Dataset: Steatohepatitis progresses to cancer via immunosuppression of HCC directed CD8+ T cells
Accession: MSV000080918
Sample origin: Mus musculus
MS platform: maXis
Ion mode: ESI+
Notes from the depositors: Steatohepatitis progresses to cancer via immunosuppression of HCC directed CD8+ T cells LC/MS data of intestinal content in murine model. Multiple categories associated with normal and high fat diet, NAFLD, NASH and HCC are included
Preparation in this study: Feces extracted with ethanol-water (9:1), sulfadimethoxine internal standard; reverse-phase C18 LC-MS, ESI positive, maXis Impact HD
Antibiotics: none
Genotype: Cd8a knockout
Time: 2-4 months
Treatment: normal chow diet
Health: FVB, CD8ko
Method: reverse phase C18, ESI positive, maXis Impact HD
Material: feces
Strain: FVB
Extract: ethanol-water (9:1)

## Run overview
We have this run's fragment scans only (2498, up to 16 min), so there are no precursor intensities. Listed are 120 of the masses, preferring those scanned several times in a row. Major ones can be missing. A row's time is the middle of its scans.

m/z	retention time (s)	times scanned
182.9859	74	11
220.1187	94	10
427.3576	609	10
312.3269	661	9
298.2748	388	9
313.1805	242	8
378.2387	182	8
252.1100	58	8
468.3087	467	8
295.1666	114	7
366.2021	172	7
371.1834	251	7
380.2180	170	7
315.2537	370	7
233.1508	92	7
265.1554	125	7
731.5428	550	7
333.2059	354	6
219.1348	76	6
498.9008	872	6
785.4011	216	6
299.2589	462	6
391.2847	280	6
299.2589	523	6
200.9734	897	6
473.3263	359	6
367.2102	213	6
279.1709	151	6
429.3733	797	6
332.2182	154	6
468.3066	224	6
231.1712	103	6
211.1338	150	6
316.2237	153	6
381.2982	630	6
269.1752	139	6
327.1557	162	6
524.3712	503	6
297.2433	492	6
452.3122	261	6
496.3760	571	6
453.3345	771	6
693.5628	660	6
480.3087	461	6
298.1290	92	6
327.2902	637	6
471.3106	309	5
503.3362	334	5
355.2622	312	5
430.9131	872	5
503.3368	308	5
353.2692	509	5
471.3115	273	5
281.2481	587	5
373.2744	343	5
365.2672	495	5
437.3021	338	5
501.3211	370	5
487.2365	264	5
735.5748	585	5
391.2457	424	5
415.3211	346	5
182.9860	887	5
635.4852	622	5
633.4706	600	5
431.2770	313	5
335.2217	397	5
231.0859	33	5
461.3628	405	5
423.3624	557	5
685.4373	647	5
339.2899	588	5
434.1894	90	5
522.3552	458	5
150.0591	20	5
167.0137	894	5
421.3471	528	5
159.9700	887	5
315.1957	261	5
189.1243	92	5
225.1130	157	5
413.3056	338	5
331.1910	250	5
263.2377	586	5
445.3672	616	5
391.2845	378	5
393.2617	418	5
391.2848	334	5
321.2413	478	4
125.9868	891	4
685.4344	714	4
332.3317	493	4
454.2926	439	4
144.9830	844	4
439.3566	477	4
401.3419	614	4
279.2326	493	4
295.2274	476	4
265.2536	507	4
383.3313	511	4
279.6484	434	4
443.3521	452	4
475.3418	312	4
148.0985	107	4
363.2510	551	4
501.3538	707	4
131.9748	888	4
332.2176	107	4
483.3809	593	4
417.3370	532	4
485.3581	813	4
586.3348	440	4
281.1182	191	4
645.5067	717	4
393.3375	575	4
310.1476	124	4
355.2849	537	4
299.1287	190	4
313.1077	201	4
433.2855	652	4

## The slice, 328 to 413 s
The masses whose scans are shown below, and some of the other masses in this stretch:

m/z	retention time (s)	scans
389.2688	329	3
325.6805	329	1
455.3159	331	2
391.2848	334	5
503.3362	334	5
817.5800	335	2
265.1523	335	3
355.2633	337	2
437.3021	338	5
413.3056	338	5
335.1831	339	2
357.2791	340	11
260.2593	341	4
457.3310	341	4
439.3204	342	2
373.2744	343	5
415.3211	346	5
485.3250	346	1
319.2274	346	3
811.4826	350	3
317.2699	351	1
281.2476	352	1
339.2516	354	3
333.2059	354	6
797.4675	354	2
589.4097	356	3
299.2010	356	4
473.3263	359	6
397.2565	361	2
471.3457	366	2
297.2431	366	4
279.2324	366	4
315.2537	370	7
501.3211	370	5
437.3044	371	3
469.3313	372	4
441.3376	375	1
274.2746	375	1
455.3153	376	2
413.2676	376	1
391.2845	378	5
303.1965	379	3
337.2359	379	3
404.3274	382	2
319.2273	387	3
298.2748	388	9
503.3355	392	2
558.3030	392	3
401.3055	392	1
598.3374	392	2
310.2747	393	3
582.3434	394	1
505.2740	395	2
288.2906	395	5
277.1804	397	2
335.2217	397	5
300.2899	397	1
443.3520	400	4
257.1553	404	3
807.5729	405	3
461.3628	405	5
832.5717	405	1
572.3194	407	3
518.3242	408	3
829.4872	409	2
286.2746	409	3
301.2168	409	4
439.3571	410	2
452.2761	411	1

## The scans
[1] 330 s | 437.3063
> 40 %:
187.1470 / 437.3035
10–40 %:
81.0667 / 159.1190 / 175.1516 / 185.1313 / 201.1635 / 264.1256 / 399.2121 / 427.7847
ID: Ion formula probably C29H41O3+.

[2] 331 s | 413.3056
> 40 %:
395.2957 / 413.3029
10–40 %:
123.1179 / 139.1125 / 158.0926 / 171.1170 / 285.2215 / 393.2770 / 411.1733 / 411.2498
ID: Ion formula C27H41O3+; adduct and structure open.

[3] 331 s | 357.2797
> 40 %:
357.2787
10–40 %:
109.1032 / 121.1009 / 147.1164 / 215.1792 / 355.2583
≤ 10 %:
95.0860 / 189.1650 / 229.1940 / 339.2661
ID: Ion formula C24H37O2+; adduct and structure open.

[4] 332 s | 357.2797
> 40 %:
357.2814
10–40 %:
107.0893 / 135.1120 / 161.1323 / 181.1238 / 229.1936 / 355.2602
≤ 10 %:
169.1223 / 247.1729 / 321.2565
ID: Ion formula probably C24H37O2+.

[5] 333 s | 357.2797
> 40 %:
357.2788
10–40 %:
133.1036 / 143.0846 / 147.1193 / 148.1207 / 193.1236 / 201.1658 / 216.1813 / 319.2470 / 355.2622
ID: Ion formula probably C24H37O2+.

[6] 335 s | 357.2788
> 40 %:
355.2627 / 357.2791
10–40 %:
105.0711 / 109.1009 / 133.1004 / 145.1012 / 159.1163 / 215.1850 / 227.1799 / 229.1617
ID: Ion formula probably C24H37O2+.

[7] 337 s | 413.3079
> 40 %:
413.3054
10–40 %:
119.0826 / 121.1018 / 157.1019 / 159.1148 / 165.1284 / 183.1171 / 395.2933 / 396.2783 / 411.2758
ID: Ion formula C27H41O3+; adduct and structure open. This scan alone may not settle the call.

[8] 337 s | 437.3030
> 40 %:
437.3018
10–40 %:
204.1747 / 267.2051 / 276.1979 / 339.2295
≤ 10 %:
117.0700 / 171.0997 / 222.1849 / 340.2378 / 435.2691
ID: Ion formula probably C24H41N2O5+. This scan alone may not settle the call. Estimated probability 0.87.
Annotated peaks:
- 117.0700 = C9H9+
- 204.1747 = C14H22N+
- 222.1849 = C14H24NO+
- 267.2051 = C15H27N2O2+
- 276.1979 = C17H26NO2+
- 339.2295 = C18H31N2O4+ (loss of C6H10O)
- 437.3018 = precursor

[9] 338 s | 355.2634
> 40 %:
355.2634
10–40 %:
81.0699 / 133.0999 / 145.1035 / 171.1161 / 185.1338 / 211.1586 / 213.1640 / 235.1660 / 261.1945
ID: Ion formula probably C24H35O2+. May be an in-source fragment.

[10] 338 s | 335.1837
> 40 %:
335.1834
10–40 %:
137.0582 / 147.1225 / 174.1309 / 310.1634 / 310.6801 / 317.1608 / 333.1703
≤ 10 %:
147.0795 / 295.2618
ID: Ion formula probably C19H27O5+. The call may need more than this one scan.

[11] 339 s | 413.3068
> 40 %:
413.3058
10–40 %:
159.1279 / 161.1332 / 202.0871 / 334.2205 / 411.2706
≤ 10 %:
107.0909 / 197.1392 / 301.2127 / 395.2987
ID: Ion formula probably C27H41O3+.

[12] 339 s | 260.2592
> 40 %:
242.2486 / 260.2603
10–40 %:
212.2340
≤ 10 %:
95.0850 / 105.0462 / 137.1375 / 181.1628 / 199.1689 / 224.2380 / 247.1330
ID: Ion formula probably C15H34NO2+. Estimated probability 0.79.
Annotated peaks:
- 95.0850 = C7H11+
- 224.2380 = C15H30N+ (loss of 2 H2O)
- 242.2486 = C15H32NO+ (loss of H2O)
- 260.2603 = precursor

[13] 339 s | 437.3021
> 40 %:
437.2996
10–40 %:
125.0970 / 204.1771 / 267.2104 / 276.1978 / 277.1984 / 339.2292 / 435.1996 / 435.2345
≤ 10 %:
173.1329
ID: Low-mass fragments fit 173.1329 C13H17+.

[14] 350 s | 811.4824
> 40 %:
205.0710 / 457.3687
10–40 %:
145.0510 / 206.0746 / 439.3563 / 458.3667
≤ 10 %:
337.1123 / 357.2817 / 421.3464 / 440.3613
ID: Ion C43H71O14+, likely [M+H]+ of C43H70O14; structure open. Estimated probability 0.92.
Annotated peaks:
- 145.0510 = C6H9O4+
- 205.0710 = C8H13O6+
- 337.1123 = C13H21O10+
- 357.2817 = C24H37O2+
- 421.3464 = C30H45O+
- 439.3563 = C30H47O2+
- 457.3687 = C30H49O3+

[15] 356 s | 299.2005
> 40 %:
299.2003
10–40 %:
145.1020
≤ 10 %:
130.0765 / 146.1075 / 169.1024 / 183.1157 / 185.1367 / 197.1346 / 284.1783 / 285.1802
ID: Ion formula C20H27O2+; adduct and structure open. Estimated probability 1.00.
Annotated peaks:
- 145.1020 = C11H13+
- 169.1024 = C13H13+
- 183.1157 = C14H15+
- 197.1346 = C15H17+
- 299.2003 = precursor

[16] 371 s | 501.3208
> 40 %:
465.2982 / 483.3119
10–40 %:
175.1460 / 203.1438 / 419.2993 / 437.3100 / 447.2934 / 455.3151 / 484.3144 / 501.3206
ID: Ion formula C30H45O6+; adduct and structure open. Estimated probability 1.00.
Annotated peaks:
- 203.1438 = C14H19O+
- 447.2934 = C30H39O3+ (loss of 3 H2O)
- 455.3151 = C29H43O4+ (loss of CH2O2)
- 465.2982 = C30H41O4+ (loss of 2 H2O)
- 483.3119 = C30H43O5+ (loss of H2O)
- 501.3206 = precursor

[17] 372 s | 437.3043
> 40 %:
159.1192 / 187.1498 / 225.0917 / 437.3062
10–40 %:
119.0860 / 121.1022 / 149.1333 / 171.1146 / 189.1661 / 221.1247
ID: Ion formula probably C29H41O3+. This scan alone may not settle the call.

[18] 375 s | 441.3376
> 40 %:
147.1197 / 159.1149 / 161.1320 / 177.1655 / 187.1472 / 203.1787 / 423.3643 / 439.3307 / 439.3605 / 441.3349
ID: Ion formula C29H45O3+; adduct and structure open. Much of the strong signal is not assigned to this ion.

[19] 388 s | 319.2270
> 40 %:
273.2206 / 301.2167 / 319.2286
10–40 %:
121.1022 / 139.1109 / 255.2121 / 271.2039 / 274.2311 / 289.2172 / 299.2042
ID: Ion formula C20H31O3+; adduct and structure open. Estimated probability 1.00.
Annotated peaks:
- 121.1022 = C9H13+
- 139.1109 = C9H15O+
- 255.2121 = C19H27+ (loss of CH2O2 + H2O)
- 271.2039 = C19H27O+ (loss of CH4O2)
- 273.2206 = C19H29O+ (loss of CH2O2)
- 289.2172 = C19H29O2+ (loss of CH2O)
- 301.2167 = C20H29O2+ (loss of H2O)
- 319.2286 = precursor

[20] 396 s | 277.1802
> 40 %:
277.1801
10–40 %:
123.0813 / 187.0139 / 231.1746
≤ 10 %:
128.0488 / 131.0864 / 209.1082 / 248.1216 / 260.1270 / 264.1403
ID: Ion formula C17H25O3+; adduct and structure open.

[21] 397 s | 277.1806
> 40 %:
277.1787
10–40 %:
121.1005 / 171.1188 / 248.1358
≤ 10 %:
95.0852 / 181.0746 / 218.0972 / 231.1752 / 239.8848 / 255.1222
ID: Ion formula C17H25O3+; adduct and structure open.

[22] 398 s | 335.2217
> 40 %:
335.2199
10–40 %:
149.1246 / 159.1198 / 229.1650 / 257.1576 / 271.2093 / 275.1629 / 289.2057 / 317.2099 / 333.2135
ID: Ion C20H31O4+, likely [M+H]+ of C20H30O4; structure open.

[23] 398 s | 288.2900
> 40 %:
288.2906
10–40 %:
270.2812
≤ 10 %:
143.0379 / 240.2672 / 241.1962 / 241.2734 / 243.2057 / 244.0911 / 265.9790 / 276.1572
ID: Ion formula C17H38NO2+; adduct and structure open.

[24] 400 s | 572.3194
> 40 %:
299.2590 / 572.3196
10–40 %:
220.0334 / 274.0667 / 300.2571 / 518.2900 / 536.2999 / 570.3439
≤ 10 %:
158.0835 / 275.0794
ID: Mass differences fit 2 H2O to 536.2999, 3 H2O to 518.2900.

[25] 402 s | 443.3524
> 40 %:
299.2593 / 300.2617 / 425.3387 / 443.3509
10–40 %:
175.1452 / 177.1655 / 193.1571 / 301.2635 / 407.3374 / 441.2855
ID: Ion formula C29H47O3+; adduct and structure open. This scan alone may not settle the call.

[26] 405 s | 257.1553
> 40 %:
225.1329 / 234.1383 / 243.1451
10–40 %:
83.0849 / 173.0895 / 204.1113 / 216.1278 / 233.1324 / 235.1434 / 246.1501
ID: Low-mass fragments fit 83.0849 C6H11+.

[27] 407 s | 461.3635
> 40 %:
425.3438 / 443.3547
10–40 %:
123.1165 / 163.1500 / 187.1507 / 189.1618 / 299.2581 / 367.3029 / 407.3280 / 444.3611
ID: Ion formula C29H49O4+; adduct and structure open.

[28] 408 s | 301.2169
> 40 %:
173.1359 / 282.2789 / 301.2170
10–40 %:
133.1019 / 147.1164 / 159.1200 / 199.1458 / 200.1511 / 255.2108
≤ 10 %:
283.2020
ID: Ion formula probably C20H29O2+.

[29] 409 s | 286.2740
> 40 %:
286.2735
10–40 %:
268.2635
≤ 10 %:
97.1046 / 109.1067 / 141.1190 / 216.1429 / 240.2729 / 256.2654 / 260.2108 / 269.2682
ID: Ion formula C17H36NO2+; adduct and structure open.

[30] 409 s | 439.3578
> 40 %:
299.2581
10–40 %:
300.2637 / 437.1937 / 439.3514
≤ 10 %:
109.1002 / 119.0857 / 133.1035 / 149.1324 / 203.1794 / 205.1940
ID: Ion formula C30H47O2+; adduct and structure open. This scan alone may not settle the call. Much of the strong signal is not assigned to this ion.

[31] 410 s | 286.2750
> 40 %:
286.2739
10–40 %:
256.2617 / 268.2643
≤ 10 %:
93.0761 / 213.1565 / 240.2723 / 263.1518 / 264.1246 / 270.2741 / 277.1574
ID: Ion formula C17H36NO2+; adduct and structure open.

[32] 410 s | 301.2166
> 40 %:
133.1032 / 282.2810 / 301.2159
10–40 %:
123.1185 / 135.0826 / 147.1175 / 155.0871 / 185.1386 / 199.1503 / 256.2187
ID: Ion formula probably C20H29O2+.

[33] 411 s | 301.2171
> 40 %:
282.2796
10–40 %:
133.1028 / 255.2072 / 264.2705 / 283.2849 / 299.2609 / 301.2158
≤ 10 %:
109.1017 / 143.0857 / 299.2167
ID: Ion formula probably C20H29O2+. Much of the strong signal is not assigned to this ion.

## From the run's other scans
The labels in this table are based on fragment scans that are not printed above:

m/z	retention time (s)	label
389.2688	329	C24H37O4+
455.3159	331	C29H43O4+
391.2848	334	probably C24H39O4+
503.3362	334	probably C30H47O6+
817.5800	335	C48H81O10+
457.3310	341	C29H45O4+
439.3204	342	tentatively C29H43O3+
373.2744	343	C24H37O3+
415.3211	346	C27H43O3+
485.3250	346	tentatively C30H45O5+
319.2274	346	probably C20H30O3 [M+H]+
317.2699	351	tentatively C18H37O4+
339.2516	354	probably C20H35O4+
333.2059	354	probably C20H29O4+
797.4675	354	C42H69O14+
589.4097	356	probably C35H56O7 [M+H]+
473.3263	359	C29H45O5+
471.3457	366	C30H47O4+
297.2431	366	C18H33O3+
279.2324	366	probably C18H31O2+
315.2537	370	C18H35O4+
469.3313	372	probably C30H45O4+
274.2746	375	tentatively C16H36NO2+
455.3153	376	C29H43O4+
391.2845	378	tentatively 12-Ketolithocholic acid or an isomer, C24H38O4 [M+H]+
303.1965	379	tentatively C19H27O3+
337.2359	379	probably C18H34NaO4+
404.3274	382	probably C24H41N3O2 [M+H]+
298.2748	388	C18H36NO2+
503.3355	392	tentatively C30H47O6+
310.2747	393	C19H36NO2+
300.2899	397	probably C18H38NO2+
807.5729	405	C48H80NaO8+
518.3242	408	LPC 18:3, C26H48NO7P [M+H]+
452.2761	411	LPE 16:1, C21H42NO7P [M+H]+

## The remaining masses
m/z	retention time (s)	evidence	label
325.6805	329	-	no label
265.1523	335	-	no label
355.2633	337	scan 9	tentatively C24H35O2+
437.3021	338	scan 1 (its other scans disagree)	tentatively C29H41O3+
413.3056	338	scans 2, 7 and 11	probably C27H41O3+
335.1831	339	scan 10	tentatively C19H27O5+
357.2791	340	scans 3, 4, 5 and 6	probably C24H37O2+
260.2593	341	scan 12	tentatively C15H34NO2+
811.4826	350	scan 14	probably C43H70O14 [M+H]+
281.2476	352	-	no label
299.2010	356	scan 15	C20H27O2+
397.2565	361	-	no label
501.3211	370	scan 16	C30H45O6+
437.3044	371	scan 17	tentatively C29H41O3+
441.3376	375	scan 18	probably C29H45O3+ (the spectrum may be mixed)
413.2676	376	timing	probably [M+Na]+ of the molecule that gives 391.2845 (tentatively 12-Ketolithocholic acid or an isomer)
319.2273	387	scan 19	C20H31O3+
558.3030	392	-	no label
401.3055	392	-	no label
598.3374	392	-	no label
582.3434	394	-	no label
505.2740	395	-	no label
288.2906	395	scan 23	probably C17H38NO2+
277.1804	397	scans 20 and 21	probably C17H25O3+
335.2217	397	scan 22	probably C20H30O4 [M+H]+
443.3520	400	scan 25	probably C29H47O3+
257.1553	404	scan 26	no label
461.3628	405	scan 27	probably C29H49O4+
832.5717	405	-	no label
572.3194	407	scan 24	no label
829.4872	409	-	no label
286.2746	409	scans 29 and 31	probably C17H36NO2+
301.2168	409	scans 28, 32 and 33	tentatively C20H29O2+
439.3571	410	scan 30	probably C30H47O2+ (the spectrum may be mixed)

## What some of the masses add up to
- At 378 s, 2 masses probably come from one molecule, tentatively 12-Ketolithocholic acid or an isomer (C24H38O4): 391.2845 [M+H]+ and 413.2676 [M+Na]+.